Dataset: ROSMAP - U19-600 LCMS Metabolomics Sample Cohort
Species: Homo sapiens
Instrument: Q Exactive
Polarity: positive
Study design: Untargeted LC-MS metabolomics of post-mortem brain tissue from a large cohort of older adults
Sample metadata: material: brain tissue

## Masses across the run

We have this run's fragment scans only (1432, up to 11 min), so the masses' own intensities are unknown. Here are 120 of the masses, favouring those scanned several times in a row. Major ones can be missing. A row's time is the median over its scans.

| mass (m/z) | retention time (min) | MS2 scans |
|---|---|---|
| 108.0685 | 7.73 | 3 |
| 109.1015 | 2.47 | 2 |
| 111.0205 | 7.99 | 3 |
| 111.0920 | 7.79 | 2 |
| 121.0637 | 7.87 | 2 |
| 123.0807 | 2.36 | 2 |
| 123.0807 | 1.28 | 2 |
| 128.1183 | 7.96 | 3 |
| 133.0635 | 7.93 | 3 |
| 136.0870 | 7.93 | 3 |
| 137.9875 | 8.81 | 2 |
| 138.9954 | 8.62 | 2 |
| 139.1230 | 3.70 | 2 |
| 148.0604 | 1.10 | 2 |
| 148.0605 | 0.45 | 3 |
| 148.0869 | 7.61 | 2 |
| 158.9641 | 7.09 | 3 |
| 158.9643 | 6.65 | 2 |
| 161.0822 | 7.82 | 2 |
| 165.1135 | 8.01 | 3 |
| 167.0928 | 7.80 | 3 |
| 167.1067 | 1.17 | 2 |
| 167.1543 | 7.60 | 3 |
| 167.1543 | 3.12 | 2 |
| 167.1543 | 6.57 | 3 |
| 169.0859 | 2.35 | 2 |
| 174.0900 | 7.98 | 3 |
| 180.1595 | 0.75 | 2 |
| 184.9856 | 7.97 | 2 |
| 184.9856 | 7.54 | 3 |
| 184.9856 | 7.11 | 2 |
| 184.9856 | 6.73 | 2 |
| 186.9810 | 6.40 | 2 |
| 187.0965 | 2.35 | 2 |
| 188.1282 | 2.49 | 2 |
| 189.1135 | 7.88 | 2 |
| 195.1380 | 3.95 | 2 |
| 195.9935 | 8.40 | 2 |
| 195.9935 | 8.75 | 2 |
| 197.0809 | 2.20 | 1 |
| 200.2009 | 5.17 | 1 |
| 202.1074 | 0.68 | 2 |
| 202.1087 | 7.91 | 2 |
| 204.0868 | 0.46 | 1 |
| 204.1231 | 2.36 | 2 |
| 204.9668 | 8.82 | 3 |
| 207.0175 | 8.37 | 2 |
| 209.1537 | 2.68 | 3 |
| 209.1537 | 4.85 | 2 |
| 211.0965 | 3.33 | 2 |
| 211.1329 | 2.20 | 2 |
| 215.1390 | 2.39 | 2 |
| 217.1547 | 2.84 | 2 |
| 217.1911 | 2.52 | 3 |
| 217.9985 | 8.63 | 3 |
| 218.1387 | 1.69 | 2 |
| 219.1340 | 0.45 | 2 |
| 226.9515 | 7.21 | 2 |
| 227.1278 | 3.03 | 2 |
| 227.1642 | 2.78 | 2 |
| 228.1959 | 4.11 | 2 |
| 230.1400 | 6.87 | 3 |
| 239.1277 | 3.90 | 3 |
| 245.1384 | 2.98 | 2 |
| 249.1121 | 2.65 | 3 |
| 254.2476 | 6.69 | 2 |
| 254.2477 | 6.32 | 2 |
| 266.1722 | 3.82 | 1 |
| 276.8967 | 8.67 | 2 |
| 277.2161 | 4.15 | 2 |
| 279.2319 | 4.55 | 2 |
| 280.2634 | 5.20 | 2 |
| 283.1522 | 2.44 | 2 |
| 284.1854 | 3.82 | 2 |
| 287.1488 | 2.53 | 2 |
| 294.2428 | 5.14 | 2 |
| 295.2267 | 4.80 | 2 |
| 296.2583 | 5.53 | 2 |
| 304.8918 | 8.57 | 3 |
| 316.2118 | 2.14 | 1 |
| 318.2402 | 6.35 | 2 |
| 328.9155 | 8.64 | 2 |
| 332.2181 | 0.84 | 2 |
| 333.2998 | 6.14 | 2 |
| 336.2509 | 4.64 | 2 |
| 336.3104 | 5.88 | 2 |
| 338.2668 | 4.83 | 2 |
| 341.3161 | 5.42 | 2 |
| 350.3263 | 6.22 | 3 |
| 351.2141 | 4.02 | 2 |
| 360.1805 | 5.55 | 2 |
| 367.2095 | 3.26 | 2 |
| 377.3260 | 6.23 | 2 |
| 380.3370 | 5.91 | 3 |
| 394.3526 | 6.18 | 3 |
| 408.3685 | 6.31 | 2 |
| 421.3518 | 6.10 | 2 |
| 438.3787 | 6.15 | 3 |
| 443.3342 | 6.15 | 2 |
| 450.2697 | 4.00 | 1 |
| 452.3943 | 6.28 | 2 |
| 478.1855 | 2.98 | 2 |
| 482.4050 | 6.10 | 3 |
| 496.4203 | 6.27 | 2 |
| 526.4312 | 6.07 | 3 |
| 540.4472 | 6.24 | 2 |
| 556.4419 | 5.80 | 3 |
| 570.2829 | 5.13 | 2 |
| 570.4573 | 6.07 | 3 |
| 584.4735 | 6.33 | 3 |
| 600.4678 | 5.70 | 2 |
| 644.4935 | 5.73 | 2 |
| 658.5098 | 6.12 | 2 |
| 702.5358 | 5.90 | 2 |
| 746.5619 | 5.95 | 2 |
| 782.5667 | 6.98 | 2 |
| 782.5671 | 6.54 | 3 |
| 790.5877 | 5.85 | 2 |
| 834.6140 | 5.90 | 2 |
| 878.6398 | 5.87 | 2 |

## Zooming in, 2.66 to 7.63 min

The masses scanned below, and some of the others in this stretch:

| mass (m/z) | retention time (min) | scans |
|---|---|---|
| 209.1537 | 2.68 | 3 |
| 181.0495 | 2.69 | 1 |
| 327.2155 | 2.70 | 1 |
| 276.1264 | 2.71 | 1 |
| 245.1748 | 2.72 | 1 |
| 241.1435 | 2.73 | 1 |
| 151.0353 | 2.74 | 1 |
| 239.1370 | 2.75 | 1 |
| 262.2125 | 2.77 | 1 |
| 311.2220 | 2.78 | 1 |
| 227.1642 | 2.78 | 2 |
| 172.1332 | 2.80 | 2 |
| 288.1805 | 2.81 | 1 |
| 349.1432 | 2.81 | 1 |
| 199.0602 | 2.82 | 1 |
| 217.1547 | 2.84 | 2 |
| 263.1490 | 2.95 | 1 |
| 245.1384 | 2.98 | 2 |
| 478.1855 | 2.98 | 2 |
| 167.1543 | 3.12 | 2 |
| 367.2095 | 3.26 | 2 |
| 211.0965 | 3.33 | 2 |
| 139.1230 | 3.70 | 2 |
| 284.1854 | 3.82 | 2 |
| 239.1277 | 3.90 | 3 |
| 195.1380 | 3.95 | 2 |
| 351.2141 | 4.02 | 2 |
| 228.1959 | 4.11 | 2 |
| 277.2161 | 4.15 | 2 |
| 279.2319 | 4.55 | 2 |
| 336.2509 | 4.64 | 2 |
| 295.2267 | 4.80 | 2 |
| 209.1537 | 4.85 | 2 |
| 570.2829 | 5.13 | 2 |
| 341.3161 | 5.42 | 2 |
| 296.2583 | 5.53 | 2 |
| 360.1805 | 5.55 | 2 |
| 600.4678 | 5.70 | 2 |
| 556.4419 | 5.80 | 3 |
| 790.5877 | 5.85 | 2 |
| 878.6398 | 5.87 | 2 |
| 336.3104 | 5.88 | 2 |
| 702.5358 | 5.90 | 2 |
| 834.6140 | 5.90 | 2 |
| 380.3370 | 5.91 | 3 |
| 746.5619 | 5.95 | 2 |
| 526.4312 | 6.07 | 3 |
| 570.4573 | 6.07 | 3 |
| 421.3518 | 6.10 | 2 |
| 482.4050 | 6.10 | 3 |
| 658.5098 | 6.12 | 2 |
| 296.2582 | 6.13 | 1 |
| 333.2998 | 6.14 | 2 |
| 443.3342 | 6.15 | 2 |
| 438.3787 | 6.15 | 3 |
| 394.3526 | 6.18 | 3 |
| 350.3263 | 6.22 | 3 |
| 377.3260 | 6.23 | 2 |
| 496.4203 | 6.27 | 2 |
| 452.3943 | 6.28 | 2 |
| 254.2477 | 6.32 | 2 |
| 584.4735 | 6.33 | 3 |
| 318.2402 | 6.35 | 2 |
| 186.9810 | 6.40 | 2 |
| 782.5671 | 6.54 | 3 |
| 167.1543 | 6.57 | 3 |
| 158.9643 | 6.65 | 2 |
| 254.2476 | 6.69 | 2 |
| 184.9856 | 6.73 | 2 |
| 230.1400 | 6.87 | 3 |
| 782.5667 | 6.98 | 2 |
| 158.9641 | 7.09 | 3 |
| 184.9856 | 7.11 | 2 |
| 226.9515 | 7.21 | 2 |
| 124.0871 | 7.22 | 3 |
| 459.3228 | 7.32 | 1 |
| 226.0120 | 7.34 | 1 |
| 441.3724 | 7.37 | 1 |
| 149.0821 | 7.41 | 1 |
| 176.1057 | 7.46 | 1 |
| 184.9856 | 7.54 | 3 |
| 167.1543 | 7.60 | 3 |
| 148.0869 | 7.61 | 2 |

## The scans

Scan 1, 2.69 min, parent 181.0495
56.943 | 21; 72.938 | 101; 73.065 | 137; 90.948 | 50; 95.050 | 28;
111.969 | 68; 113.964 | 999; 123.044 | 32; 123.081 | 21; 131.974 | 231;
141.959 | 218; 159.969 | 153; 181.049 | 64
Composition C9H9O4+; not identified further. A better scan would help confirm this. Some main peaks are unassigned, so the spectrum may be mixed.

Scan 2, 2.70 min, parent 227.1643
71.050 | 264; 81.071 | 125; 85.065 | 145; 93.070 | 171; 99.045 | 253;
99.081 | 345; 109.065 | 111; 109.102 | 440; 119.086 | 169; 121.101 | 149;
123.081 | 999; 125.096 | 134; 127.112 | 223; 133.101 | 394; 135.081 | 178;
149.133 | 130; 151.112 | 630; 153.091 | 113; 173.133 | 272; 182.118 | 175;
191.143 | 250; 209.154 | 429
Ion C13H23O3+, likely [M+H]+ of C13H22O3; structure open.
Assigned peaks:
  209.154 C13H21O2+ (H2O lost)
  191.143 C13H19O+ (2 H2O lost)
  173.133 C13H17+ (3 H2O lost)
  153.091 C9H13O2+ (C4H10O lost)
  151.112 C10H15O+ (C3H8O2 lost)
  149.133 C11H17+ (C2H6O3 lost)
  133.101 C10H13+
  127.112 C8H15O+ (C5H8O2 lost)
  125.096 C8H13O+ (C5H10O2 lost)
  123.081 C8H11O+ (C5H12O2 lost)
  121.101 C9H13+ (C4H10O3 lost)
  119.086 C9H11+
  109.102 C8H13+ (C5H10O3 lost)
  109.065 C7H9O+ (C6H14O2 lost)
  99.081 C6H11O+ (C7H12O2 lost)
  99.045 C5H7O2+ (C8H16O lost)
  93.070 C7H9+ (C6H14O3 lost)
  85.065 C5H9O+ (C8H14O2 lost)
  81.071 C6H9+ (C7H14O3 lost)
  71.050 C4H7O+ (C9H16O2 lost)
Candidates for C13H22O3 [M+H]+, with the chance of each:
  6,6-dimethyl-2,5,10-undecanetrione, CC(=O)CCCC(C)(C)C(=O)CCC(C)=O 0.19
  not listed 0.81

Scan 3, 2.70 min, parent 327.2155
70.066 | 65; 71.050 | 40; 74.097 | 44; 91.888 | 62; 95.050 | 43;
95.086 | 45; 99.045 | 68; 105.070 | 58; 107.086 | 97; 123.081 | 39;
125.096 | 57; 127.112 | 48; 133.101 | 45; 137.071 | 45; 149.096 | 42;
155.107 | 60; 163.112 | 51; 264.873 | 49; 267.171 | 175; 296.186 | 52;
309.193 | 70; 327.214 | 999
Low-mass fragments fit 163.112 C11H15O+, 149.096 C10H13O+, 137.071 C7H9N2O+, 133.101 C10H13+, 127.112 C8H15O+, 125.096 C8H13O+, 123.081 C8H11O+, 107.086 C8H11+, 105.070 C8H9+, 99.045 C5H7O2+, 95.086 C7H11+, 95.050 C6H7O+, 70.066 C4H8N+.

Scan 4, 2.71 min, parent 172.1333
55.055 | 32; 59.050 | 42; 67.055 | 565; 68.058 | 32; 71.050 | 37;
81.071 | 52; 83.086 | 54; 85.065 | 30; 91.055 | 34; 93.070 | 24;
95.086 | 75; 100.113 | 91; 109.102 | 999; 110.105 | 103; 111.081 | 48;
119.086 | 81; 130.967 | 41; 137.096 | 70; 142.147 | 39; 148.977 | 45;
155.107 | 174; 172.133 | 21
Ion C9H18NO2+, likely [M+NH4]+ of C9H14O2; structure open.
Assigned peaks:
  172.133 C9H18NO2+ (precursor)
  155.107 C9H15O2+ (NH3 lost)
  137.096 C9H13O+ (H2O + NH3 lost)
  119.086 C9H11+ (2 H2O + NH3 lost)
  111.081 C7H11O+ (C2H7NO lost)
  109.102 C8H13+ (CH5NO2 lost)
  95.086 C7H11+ (C2H7NO2 lost)
  83.086 C6H11+ (C3H7NO2 lost)
  81.071 C6H9+ (C3H9NO2 lost)
  67.055 C5H7+ (C4H11NO2 lost)
  59.050 C3H7O+ (C6H11NO lost)

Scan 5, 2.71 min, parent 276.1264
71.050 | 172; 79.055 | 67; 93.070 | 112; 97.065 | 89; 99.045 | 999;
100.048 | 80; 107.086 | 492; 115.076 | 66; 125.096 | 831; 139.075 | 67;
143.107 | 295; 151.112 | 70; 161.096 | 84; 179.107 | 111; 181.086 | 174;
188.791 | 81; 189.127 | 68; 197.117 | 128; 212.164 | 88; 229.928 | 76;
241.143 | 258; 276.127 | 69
Composition C12H22NO4S+; not identified further. A better scan would help confirm this.
Assigned peaks:
  276.127 C12H22NO4S+ (precursor)
  212.164 C12H22NO2+ (O2S lost)
  197.117 C11H17O3+ (CH5NOS lost)
  181.086 C10H13O3+
  179.107 C11H15O2+
  161.096 C11H13O+
  151.112 C10H15O+ (C2H7NO3S lost)
  143.107 C8H15O2+ (C4H7NO2S lost)
  139.075 C8H11O2+ (C4H11NO2S lost)
  125.096 C8H13O+ (C4H9NO3S lost)
  115.076 C6H11O2+ (C6H11NO2S lost)
  107.086 C8H11+ (C4H11NO4S lost)
  99.045 C5H7O2+ (C7H15NO2S lost)
  97.065 C6H9O+ (C6H13NO3S lost)
  93.070 C7H9+ (C5H13NO4S lost)
  79.055 C6H7+ (C6H15NO4S lost)
  71.050 C4H7O+

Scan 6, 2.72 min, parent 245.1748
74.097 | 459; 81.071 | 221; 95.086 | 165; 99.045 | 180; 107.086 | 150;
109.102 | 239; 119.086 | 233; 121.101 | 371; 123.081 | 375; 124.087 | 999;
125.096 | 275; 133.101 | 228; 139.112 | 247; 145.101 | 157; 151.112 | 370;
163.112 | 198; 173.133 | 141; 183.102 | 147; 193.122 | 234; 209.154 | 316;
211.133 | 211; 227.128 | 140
Ion C13H25O4+, likely [M+H]+ of C13H24O4; structure open.
Assigned peaks:
  211.133 C12H19O3+
  209.154 C13H21O2+ (2 H2O lost)
  193.122 C12H17O2+
  183.102 C10H15O3+
  173.133 C13H17+
  163.112 C11H15O+
  151.112 C10H15O+
  145.101 C11H13+
  139.112 C9H15O+ (C4H10O3 lost)
  133.101 C10H13+
  125.096 C8H13O+ (C5H12O3 lost)
  123.081 C8H11O+
  121.101 C9H13+
  119.086 C9H11+
  109.102 C8H13+ (C5H12O4 lost)
  107.086 C8H11+
  99.045 C5H7O2+ (C8H18O2 lost)
  95.086 C7H11+ (C6H14O4 lost)
  81.071 C6H9+ (C7H16O4 lost)

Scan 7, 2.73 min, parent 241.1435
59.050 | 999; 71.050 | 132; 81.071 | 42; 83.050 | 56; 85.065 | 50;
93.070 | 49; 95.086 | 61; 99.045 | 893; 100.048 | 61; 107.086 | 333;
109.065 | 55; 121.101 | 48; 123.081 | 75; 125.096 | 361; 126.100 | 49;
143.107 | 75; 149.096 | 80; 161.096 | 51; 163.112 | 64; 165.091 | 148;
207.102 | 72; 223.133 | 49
Ion C13H21O4+, likely [M+H]+ of C13H20O4; structure open.
Assigned peaks:
  223.133 C13H19O3+ (H2O lost)
  207.102 C12H15O3+
  165.091 C10H13O2+ (C3H8O2 lost)
  163.112 C11H15O+ (C2H6O3 lost)
  161.096 C11H13O+
  149.096 C10H13O+ (C3H8O3 lost)
  143.107 C8H15O2+ (C5H6O2 lost)
  125.096 C8H13O+ (C5H8O3 lost)
  123.081 C8H11O+ (C5H10O3 lost)
  121.101 C9H13+ (C4H8O4 lost)
  109.065 C7H9O+ (C6H12O3 lost)
  107.086 C8H11+ (C5H10O4 lost)
  99.045 C5H7O2+ (C8H14O2 lost)
  95.086 C7H11+ (C6H10O4 lost)
  93.070 C7H9+ (C6H12O4 lost)
  85.065 C5H9O+ (C8H12O3 lost)
  83.050 C5H7O+ (C8H14O3 lost)
  81.071 C6H9+ (C7H12O4 lost)
  71.050 C4H7O+ (C9H14O3 lost)
  59.050 C3H7O+ (C10H14O3 lost)
Candidates for C13H20O4 [M+H]+, with the chance of each:
  6,6-dimethylundecane-2,5,7,10-tetrone, CC(=O)CCC(=O)C(C)(C)C(=O)CCC(C)=O (in silico) 0.13
  tridecane-2,5,9,12-tetrone, CC(=O)CCC(=O)CCCC(=O)CCC(C)=O 0.08
  CC12CCC3(OO1)C(C)(C)CCC(=O)C3(C)O2 0.03
  not listed 0.76

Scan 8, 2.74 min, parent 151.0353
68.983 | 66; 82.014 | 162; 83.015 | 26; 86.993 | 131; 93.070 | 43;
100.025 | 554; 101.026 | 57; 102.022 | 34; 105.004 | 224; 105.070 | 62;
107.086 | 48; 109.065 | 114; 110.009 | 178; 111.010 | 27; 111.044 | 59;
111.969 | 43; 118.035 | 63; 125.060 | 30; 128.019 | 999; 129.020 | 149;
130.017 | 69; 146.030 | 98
Likely magnesium adduct ion: MgC5H7N2O2+.

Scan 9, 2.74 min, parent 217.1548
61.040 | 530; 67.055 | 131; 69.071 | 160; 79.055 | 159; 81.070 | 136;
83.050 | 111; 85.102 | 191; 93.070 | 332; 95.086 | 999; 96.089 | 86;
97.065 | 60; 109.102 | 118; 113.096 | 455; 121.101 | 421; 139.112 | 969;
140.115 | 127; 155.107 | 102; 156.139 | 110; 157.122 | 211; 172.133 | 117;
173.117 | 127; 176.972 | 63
Ion C10H21N2O3+, likely [M+H]+ of C10H20N2O3; structure open. A better scan would help confirm this.
Assigned peaks:
  173.117 C9H17O3+ (CH4N2 lost)
  172.133 C9H18NO2+ (CH3NO lost)
  157.122 C9H17O2+ (CH4N2O lost)
  156.139 C9H18NO+ (CH3NO2 lost)
  155.107 C9H15O2+ (CH6N2O lost)
  139.112 C9H15O+ (CH6N2O2 lost)
  121.101 C9H13+
  113.096 C7H13O+ (C3H8N2O2 lost)
  109.102 C8H13+ (C2H8N2O3 lost)
  97.065 C6H9O+ (C4H12N2O2 lost)
  95.086 C7H11+ (C3H10N2O3 lost)
  93.070 C7H9+
  85.102 C6H13+ (C4H8N2O3 lost)
  83.050 C5H7O+ (C5H14N2O2 lost)
  81.070 C6H9+ (C4H12N2O3 lost)
  79.055 C6H7+
  69.071 C5H9+ (C5H12N2O3 lost)
  67.055 C5H7+ (C5H14N2O3 lost)

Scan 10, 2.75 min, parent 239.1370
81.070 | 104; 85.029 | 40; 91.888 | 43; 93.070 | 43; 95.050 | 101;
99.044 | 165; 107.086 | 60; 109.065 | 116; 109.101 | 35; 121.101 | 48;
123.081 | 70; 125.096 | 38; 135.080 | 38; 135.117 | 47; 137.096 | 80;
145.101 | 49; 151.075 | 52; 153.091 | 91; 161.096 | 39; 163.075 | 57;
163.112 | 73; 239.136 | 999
Low-mass fragments fit 137.096 C9H13O+, 135.080 C9H11O+, 125.096 C8H13O+, 109.101 C8H13+, 99.044 C5H7O2+, 85.029 C4H5O2+, 81.070 C6H9+.

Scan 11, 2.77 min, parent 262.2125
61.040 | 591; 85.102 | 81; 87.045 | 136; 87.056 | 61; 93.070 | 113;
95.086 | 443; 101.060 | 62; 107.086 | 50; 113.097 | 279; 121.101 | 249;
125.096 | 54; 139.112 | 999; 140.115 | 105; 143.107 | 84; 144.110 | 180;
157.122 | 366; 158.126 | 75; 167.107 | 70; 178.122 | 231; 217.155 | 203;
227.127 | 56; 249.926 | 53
Best ion formula, uncertain: C12H28N3O3+. This ion alone may not settle the call.
Assigned peaks:
  217.155 C10H21N2O3+ (C2H7N lost)
  157.122 C9H17O2+ (C3H11N3O lost)
  143.107 C8H15O2+ (C4H13N3O lost)
  139.112 C9H15O+
  125.096 C8H13O+
  121.101 C9H13+
  113.097 C7H13O+ (C5H15N3O2 lost)
  107.086 C8H11+
  101.060 C5H9O2+ (C7H19N3O lost)
  95.086 C7H11+
  93.070 C7H9+
  87.056 C3H7N2O+ (C9H21NO2 lost)
  87.045 C4H7O2+ (C8H21N3O lost)
  85.102 C6H13+ (C6H15N3O3 lost)

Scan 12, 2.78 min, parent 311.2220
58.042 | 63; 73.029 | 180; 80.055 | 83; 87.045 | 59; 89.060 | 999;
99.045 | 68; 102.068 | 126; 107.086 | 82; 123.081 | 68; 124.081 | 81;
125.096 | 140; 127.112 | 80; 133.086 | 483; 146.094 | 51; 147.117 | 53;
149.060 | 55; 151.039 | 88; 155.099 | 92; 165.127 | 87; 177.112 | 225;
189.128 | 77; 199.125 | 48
Ion C18H31O4+, likely [M+H]+ of C18H30O4; structure open.
Assigned peaks:
  165.127 C11H17O+ (C7H14O3 lost)
  151.039 C8H7O3+
  149.060 C9H9O2+
  147.117 C11H15+ (C7H16O4 lost)
  127.112 C8H15O+ (C10H16O3 lost)
  125.096 C8H13O+ (C10H18O3 lost)
  123.081 C8H11O+ (C10H20O3 lost)
  107.086 C8H11+
  99.045 C5H7O2+
  87.045 C4H7O2+
  73.029 C3H5O2+

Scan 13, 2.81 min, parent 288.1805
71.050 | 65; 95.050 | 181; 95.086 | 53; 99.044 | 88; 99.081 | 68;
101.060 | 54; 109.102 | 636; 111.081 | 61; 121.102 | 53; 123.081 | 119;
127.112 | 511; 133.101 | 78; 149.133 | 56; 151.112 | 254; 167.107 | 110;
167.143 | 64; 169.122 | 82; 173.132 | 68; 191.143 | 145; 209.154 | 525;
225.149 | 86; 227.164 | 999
Ion C14H26NO5+, likely [M+NH4]+ of C14H22O5; structure open.
Assigned peaks:
  227.164 C13H23O3+ (CH3NO2 lost)
  225.149 C13H21O3+ (CH5NO2 lost)
  209.154 C13H21O2+ (CH5NO3 lost)
  191.143 C13H19O+
  173.132 C13H17+
  169.122 C10H17O2+ (C4H9NO3 lost)
  167.143 C11H19O+ (C3H7NO4 lost)
  167.107 C10H15O2+ (C4H11NO3 lost)
  151.112 C10H15O+ (C4H11NO4 lost)
  149.133 C11H17+ (C3H9NO5 lost)
  133.101 C10H13+
  127.112 C8H15O+ (C6H11NO4 lost)
  123.081 C8H11O+ (C6H15NO4 lost)
  121.102 C9H13+ (C5H13NO5 lost)
  111.081 C7H11O+ (C7H15NO4 lost)
  109.102 C8H13+ (C6H13NO5 lost)
  101.060 C5H9O2+ (C9H17NO3 lost)
  99.081 C6H11O+ (C8H15NO4 lost)
  99.044 C5H7O2+ (C9H19NO3 lost)
  95.086 C7H11+ (C7H15NO5 lost)
  95.050 C6H7O+ (C8H19NO4 lost)
  71.050 C4H7O+

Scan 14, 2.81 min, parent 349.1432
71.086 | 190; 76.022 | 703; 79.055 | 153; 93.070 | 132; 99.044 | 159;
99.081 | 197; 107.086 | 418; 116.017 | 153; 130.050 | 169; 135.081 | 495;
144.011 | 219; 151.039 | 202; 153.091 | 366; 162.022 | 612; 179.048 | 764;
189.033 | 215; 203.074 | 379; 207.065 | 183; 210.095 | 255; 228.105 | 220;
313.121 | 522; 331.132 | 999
Ion C14H25N2O6S+, likely [M+H]+ of C14H24N2O6S; structure open. Class: Carboxylic acids and derivatives.
Assigned peaks:
  228.105 C11H18NO2S+ (C3H7NO4 lost)
  210.095 C11H16NOS+ (C3H9NO5 lost)
  207.065 C11H11O4+
  203.074 C9H15O3S+ (C5H10N2O3 lost)
  189.033 C6H9N2O3S+ (C8H16O3 lost)
  179.048 C5H11N2O3S+ (C9H14O3 lost)
  162.022 C5H8NO3S+ (C9H17NO3 lost)
  153.091 C9H13O2+ (C5H12N2O4S lost)
  151.039 C8H7O3+
  144.011 C5H6NO2S+
  135.081 C9H11O+
  130.050 C5H8NO3+
  116.017 C4H6NOS+
  107.086 C8H11+
  99.081 C6H11O+
  99.044 C5H7O2+
  93.070 C7H9+
  79.055 C6H7+
  76.022 C2H6NS+
  71.086 C5H11+
Candidates for C14H24N2O6S [M+H]+, with the chance of each:
  CCCCCC(=O)C(CC(=O)O)SCC(N)C(=O)NCC(=O)O (in silico) 0.10
  not listed 0.90

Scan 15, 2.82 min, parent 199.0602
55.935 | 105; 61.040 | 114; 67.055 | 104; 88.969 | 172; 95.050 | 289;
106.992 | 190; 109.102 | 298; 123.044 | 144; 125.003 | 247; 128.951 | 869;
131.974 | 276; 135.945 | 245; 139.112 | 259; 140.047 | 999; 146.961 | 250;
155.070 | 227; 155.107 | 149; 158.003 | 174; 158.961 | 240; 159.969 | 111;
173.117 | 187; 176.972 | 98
[M+H]+ of C9H10O5; a weak lead is Syringic acid, COc1cc(C(=O)O)cc(OC)c1O or something close to it. Some main peaks are unassigned, so the spectrum may be mixed.

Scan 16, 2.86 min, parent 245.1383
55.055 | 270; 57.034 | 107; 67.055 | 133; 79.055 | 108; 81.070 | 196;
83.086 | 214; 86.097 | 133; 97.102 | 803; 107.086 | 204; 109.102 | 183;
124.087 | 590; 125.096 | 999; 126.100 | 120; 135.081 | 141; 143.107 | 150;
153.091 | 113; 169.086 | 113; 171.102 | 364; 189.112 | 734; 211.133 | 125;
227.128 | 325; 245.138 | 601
Ion C12H21O5+; neutral C12H20O5, RDBE 3; structure open.
Assigned peaks:
  245.138 C12H21O5+ (precursor)
  227.128 C12H19O4+ (H2O lost)
  189.112 C9H17O4+ (C3H4O lost)
  171.102 C9H15O3+ (C3H6O2 lost)
  169.086 C9H13O3+ (C3H8O2 lost)
  153.091 C9H13O2+ (C3H8O3 lost)
  143.107 C8H15O2+ (C4H6O3 lost)
  135.081 C9H11O+
  125.096 C8H13O+ (C4H8O4 lost)
  109.102 C8H13+ (C4H8O5 lost)
  107.086 C8H11+ (C4H10O5 lost)
  97.102 C7H13+ (C5H8O5 lost)
  83.086 C6H11+ (C6H10O5 lost)
  81.070 C6H9+ (C6H12O5 lost)
  79.055 C6H7+ (C6H14O5 lost)
  67.055 C5H7+ (C7H14O5 lost)
  57.034 C3H5O+ (C9H16O4 lost)
  55.055 C4H7+ (C8H14O5 lost)

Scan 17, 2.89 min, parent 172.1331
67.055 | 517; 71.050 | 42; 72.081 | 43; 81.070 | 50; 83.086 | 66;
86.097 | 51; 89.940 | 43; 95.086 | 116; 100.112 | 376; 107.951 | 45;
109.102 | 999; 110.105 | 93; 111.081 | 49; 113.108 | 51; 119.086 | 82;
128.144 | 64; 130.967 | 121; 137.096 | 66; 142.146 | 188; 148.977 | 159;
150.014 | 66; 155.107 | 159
Composition C9H18NO2+; not identified further.
Assigned peaks:
  155.107 C9H15O2+ (NH3 lost)
  137.096 C9H13O+ (H2O + NH3 lost)
  119.086 C9H11+ (2 H2O + NH3 lost)
  111.081 C7H11O+ (C2H7NO lost)
  109.102 C8H13+ (CH5NO2 lost)
  95.086 C7H11+ (C2H7NO2 lost)
  83.086 C6H11+ (C3H7NO2 lost)
  81.070 C6H9+ (C3H9NO2 lost)
  71.050 C4H7O+ (C5H11NO lost)
  67.055 C5H7+ (C4H11NO2 lost)

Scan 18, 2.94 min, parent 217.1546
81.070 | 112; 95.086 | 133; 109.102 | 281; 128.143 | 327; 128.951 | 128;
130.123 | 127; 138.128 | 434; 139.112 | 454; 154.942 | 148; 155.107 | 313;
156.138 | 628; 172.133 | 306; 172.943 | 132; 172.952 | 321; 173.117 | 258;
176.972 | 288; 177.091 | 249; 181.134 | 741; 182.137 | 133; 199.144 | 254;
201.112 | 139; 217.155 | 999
Composition C10H21N2O3+; not identified further.
Assigned peaks:
  217.155 C10H21N2O3+ (precursor)
  199.144 C10H19N2O2+ (H2O lost)
  181.134 C10H17N2O+ (2 H2O lost)
  173.117 C9H17O3+ (CH4N2 lost)
  172.133 C9H18NO2+ (CH3NO lost)
  156.138 C9H18NO+ (CH3NO2 lost)
  155.107 C9H15O2+ (CH6N2O lost)
  139.112 C9H15O+ (CH6N2O2 lost)
  138.128 C9H16N+ (CH5NO3 lost)
  130.123 C7H16NO+ (C3H5NO2 lost)
  128.143 C8H18N+ (C2H3NO3 lost)
  109.102 C8H13+ (C2H8N2O3 lost)
  95.086 C7H11+ (C3H10N2O3 lost)
  81.070 C6H9+ (C4H12N2O3 lost)

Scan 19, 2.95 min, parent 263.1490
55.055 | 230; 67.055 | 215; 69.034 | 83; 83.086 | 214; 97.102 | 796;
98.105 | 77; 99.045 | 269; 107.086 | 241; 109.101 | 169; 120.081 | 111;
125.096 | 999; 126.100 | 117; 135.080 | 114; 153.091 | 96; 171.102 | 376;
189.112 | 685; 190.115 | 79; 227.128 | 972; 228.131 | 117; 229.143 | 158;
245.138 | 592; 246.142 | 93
[M+H]+ of C12H22O6. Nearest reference: MG 9:1;O2; the fit is partial.
Assigned peaks:
  245.138 C12H21O5+ (H2O lost)
  227.128 C12H19O4+ (2 H2O lost)
  189.112 C9H17O4+ (C3H6O2 lost)
  171.102 C9H15O3+ (C3H8O3 lost)
  153.091 C9H13O2+
  135.080 C9H11O+
  125.096 C8H13O+ (C4H10O5 lost)
  109.101 C8H13+ (C4H10O6 lost)
  107.086 C8H11+
  97.102 C7H13+ (C5H10O6 lost)
  83.086 C6H11+ (C6H12O6 lost)
  69.034 C4H5O+ (C8H18O5 lost)
  67.055 C5H7+ (C7H16O6 lost)
  55.055 C4H7+

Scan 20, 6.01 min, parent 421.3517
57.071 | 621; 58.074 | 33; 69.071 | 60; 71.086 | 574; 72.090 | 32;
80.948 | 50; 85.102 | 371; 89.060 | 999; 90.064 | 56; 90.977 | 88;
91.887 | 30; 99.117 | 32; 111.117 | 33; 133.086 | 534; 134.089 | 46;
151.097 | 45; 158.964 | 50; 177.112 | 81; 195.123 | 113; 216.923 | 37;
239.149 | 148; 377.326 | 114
Ion C23H49O6+, likely [M+H]+ of C23H48O6; structure open. Class: Organooxygen compounds.
Assigned peaks:
  377.326 C21H45O5+ (C2H4O lost)
  239.149 C10H23O6+ (C13H26 lost)
  195.123 C8H19O5+
  151.097 C6H15O4+
  85.102 C6H13+
  71.086 C5H11+
  69.071 C5H9+
  57.071 C4H9+
Candidates for C23H48O6 [M+H]+, with the chance of each:
  2-[2-[2-[2-(2-tridecoxyethoxy)ethoxy]ethoxy]ethoxy]ethanol, CCCCCCCCCCCCCOCCOCCOCCOCCOCCO 0.48
  not listed 0.52

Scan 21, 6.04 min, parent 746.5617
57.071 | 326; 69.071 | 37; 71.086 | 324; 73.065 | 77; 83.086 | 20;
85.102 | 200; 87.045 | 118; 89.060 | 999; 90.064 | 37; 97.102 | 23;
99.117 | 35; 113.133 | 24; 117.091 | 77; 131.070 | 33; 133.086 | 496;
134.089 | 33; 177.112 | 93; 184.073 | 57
Ion C37H80NO13+, likely [M+NH4]+ of C37H76O13; structure open. Class: Organooxygen compounds.
Assigned peaks:
  177.112 C8H17O4+
  133.086 C6H13O3+
  117.091 C6H13O2+
  89.060 C4H9O2+
  87.045 C4H7O2+
  85.102 C6H13+
  73.065 C4H9O+
  71.086 C5H11+
  57.071 C4H9+

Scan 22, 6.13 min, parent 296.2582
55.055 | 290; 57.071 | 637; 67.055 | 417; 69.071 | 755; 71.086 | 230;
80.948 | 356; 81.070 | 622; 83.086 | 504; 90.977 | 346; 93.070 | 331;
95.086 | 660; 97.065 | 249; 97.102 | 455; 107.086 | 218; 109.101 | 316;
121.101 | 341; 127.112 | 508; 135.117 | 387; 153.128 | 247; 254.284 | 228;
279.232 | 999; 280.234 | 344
Composition C18H34NO2+; not identified further.
Assigned peaks:
  279.232 C18H31O2+ (NH3 lost)
  153.128 C10H17O+ (C8H17NO lost)
  135.117 C10H15+ (C8H19NO2 lost)
  127.112 C8H15O+ (C10H19NO lost)
  121.101 C9H13+ (C9H21NO2 lost)
  109.101 C8H13+ (C10H21NO2 lost)
  107.086 C8H11+ (C10H23NO2 lost)
  97.102 C7H13+ (C11H21NO2 lost)
  97.065 C6H9O+ (C12H25NO lost)
  95.086 C7H11+
  93.070 C7H9+
  83.086 C6H11+
  81.070 C6H9+
  71.086 C5H11+
  69.071 C5H9+
  67.055 C5H7+
  57.071 C4H9+
  55.055 C4H7+

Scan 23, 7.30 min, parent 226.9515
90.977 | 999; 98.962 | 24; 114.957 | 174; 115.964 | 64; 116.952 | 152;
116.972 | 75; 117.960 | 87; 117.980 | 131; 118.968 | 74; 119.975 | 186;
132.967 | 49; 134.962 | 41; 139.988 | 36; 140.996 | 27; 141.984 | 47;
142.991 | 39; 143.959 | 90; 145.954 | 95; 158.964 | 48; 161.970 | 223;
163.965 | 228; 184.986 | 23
Reads as salt cluster ion.

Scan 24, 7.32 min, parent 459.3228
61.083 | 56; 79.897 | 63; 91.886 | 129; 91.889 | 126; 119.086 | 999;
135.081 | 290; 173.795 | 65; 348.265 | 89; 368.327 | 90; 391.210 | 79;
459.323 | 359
Best ion formula, uncertain: C30H44NaO2+. This ion alone may not settle the call.
Assigned peaks:
  459.323 C30H44NaO2+ (precursor)
  135.081 C9H11O+
  119.086 C9H11+

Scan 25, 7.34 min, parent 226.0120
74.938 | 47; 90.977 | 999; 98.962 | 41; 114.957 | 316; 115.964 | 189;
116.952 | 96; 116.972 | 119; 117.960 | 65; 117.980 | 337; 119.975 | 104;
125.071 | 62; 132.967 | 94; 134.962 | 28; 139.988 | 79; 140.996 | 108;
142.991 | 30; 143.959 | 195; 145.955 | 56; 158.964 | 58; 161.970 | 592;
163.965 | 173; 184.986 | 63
Reads as inorganic or metal-containing ion.

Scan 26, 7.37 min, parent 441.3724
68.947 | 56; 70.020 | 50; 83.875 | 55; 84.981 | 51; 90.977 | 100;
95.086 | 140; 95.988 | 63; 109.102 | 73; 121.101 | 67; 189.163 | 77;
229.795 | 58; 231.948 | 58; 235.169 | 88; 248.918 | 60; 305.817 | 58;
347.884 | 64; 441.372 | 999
Ion C30H49O2+, likely [M+H]+ of C30H48O2; structure open.

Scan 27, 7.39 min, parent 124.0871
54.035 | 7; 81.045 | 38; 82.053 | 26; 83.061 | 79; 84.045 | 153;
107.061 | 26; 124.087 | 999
Composition C6H10N3+; not identified further.
Assigned peaks:
  124.087 C6H10N3+ (precursor)
  107.061 C6H7N2+ (NH3 lost)
  83.061 C4H7N2+ (C2H3N lost)
  81.045 C4H5N2+ (C2H5N lost)
  54.035 C3H4N+ (C3H6N2 lost)

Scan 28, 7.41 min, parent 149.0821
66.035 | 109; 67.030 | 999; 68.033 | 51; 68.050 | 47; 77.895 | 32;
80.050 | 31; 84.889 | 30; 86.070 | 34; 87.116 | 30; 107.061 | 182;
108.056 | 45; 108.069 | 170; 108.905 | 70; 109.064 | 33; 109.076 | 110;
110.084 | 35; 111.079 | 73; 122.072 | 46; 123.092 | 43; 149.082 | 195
Ion C7H9N4+, likely [M+H]+ of C7H8N4; structure open.
Assigned peaks:
  149.082 C7H9N4+ (precursor)
  122.072 C6H8N3+ (HCN lost)
  109.076 C6H9N2+ (CN2 lost)
  108.069 C6H8N2+•
  108.056 C5H6N3+ (C2H3N lost)
  107.061 C6H7N2+ (CH2N2 lost)
  68.050 C4H6N+ (C3H3N3 lost)
  67.030 C3H3N2+ (C4H6N2 lost)
  66.035 C4H4N+ (C3H5N3 lost)
Candidates for C7H8N4 [M+H]+, with the chance of each:
  (2,6-dimethylpyrimidin-4-yl)cyanamide, Cc1cc(NC#N)nc(C)n1 0.40
  (4,6-Dimethylpyrimidin-2-yl)cyanamide, Cc1cc(C)nc(NC#N)n1 0.14
  5,7-dimethyl-[1,2,4]triazolo[1,5-a]pyrimidine, Cc1cc(C)n2ncnc2n1 0.10
  not listed 0.36

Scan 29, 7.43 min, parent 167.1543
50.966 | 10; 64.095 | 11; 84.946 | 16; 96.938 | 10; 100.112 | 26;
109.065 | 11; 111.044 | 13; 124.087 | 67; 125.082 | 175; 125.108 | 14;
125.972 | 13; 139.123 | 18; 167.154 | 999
Best ion formula, uncertain: C10H19N2+. A better scan would help confirm this.

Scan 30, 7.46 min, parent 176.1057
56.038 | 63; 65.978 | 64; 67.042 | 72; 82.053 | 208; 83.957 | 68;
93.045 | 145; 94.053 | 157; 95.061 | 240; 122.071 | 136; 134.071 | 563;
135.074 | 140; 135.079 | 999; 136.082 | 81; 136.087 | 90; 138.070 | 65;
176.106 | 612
Low-mass fragments fit 136.087 C7H10N3+, 134.071 C7H8N3+, 122.071 C6H8N3+.

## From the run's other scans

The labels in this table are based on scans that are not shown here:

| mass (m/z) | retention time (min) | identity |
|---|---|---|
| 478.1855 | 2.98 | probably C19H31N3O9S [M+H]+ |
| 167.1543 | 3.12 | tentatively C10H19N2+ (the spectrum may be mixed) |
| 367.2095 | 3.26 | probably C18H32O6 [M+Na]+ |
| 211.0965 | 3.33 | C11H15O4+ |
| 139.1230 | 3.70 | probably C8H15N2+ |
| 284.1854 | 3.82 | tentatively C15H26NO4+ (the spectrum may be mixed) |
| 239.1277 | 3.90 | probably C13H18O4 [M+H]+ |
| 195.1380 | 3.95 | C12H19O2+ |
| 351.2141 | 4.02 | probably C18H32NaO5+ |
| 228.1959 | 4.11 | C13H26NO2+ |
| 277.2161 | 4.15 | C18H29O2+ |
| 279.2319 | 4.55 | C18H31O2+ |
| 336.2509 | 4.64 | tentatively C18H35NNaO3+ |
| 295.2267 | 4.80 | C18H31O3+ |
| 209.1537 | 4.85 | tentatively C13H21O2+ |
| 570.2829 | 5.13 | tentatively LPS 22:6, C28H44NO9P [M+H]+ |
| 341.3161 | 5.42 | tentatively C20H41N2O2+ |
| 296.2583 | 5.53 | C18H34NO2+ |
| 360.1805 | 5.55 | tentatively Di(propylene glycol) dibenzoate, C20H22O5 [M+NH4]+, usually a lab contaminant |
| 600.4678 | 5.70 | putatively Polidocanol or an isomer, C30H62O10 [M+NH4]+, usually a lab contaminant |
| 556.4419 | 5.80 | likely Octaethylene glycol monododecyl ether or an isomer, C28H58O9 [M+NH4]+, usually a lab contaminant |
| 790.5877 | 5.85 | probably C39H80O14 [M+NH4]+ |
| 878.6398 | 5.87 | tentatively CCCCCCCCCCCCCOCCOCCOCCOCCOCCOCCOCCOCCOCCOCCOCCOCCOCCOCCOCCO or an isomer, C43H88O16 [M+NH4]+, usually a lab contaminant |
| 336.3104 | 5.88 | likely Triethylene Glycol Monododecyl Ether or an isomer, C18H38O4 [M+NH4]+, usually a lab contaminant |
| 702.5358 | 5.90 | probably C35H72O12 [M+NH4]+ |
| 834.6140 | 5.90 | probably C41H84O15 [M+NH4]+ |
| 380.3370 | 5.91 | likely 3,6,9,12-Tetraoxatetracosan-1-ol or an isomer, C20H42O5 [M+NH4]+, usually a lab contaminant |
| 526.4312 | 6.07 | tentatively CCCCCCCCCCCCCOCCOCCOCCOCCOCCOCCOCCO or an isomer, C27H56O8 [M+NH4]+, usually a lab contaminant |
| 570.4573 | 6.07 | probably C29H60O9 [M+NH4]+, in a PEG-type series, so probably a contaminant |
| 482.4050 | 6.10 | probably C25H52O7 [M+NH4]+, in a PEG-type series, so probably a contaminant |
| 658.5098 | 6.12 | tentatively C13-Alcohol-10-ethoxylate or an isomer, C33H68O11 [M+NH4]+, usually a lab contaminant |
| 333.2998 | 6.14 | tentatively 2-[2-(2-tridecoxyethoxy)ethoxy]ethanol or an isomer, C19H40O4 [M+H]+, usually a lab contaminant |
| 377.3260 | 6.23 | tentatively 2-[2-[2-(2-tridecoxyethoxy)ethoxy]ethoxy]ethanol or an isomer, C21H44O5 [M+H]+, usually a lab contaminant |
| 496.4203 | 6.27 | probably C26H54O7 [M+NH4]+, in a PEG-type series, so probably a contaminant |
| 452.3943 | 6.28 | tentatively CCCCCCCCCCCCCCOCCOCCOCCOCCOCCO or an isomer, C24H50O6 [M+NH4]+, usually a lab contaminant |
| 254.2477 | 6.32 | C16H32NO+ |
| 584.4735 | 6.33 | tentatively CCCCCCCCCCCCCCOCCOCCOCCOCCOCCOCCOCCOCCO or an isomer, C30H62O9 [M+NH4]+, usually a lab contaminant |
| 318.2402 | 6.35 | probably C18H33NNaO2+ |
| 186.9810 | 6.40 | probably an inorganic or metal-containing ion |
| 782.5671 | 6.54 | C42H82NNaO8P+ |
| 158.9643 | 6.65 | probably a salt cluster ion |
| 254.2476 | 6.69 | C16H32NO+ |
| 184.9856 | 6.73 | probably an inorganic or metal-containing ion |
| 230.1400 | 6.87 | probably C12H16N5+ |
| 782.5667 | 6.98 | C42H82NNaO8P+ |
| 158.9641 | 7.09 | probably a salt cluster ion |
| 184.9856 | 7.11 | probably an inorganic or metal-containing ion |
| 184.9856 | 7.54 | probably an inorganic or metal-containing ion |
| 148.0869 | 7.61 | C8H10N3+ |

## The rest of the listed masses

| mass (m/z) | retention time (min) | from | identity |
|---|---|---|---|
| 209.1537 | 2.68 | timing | probably [M+H-2H2O]+ of the molecule that gives 245.1748 (C13H24O4) |
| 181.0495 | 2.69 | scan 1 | probably C9H9O4+ (the spectrum may be mixed) |
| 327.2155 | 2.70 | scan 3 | unassigned |
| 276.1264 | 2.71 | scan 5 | probably C12H22NO4S+ |
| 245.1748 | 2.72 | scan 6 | probably C13H24O4 [M+H]+ |
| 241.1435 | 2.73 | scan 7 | probably C13H20O4 [M+H]+ |
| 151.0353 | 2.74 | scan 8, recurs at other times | probably a magnesium adduct ion (perhaps background, or a peak's tail) |
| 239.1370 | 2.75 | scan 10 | unassigned |
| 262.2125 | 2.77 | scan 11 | tentatively C12H28N3O3+ |
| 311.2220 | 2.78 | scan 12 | probably C18H30O4 [M+H]+ |
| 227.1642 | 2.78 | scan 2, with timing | probably [M+H-H2O]+ of the molecule that gives 245.1748 (C13H24O4) |
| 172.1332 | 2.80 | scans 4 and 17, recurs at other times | probably C9H14O2 [M+NH4]+ (perhaps background, or a peak's tail) |
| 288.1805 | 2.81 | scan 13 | probably C14H22O5 [M+NH4]+ |
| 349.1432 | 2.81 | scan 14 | probably C14H24N2O6S [M+H]+ |
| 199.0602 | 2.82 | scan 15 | tentatively Syringic acid or an isomer, C9H10O5 [M+H]+ (the spectrum may be mixed) |
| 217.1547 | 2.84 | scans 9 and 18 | probably C10H20N2O3 [M+H]+ |
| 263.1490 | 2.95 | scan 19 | tentatively MG 9:1;O2 or an isomer, C12H22O6 [M+H]+ |
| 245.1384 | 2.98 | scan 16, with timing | probably [M+H-H2O]+ of the molecule that gives 263.1490 (tentatively MG 9:1;O2 or an isomer) |
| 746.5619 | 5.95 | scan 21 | probably C37H76O13 [M+NH4]+ |
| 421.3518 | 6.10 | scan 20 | probably C23H48O6 [M+H]+ |
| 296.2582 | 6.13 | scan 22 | C18H34NO2+ |
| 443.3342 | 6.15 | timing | probably [M+Na]+ of the molecule that gives 421.3518 (C23H48O6) |
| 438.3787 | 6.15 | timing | probably [M+NH4]+ of the molecule that gives 421.3518 (C23H48O6) |
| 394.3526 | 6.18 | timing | probably [M+NH4]+ of the molecule that gives 377.3260 (C21H44O5), usually a lab contaminant |
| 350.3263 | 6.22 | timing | probably [M+NH4]+ of the molecule that gives 333.2998 (tentatively 2-[2-(2-tridecoxyethoxy)ethoxy]ethanol or an isomer), usually a lab contaminant |
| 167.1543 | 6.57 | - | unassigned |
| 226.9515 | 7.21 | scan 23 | probably a salt cluster ion |
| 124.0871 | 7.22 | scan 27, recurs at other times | C6H10N3+ (perhaps background, or a peak's tail) |
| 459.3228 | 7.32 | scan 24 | tentatively C30H44NaO2+ |
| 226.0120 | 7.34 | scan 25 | probably an inorganic or metal-containing ion |
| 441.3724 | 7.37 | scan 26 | probably C30H48O2 [M+H]+ |
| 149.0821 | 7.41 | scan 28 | probably C7H8N4 [M+H]+ |
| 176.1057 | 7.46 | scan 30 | unassigned |
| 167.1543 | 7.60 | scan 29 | tentatively C10H19N2+ |

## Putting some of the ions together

- At 2.72 min, 3 masses probably come from one molecule, C13H24O4: 245.1748 [M+H]+, 227.1642 [M+H-H2O]+ and 209.1537 [M+H-2H2O]+.
- At 2.95 min, 2 masses probably come from one molecule, tentatively MG 9:1;O2 or an isomer (C12H22O6): 263.1490 [M+H]+ and 245.1384 [M+H-H2O]+.
- At 6.10 min, 3 masses probably come from one molecule, C23H48O6: 421.3518 [M+H]+, 443.3342 [M+Na]+ and 438.3787 [M+NH4]+.
- At 6.14 min, 2 masses probably come from one molecule, tentatively 2-[2-(2-tridecoxyethoxy)ethoxy]ethanol or an isomer (C19H40O4), usually a lab contaminant: 333.2998 [M+H]+ and 350.3263 [M+NH4]+.
- At 6.23 min, 2 masses probably come from one molecule, tentatively 2-[2-[2-(2-tridecoxyethoxy)ethoxy]ethoxy]ethanol or an isomer (C21H44O5), usually a lab contaminant: 377.3260 [M+H]+ and 394.3526 [M+NH4]+.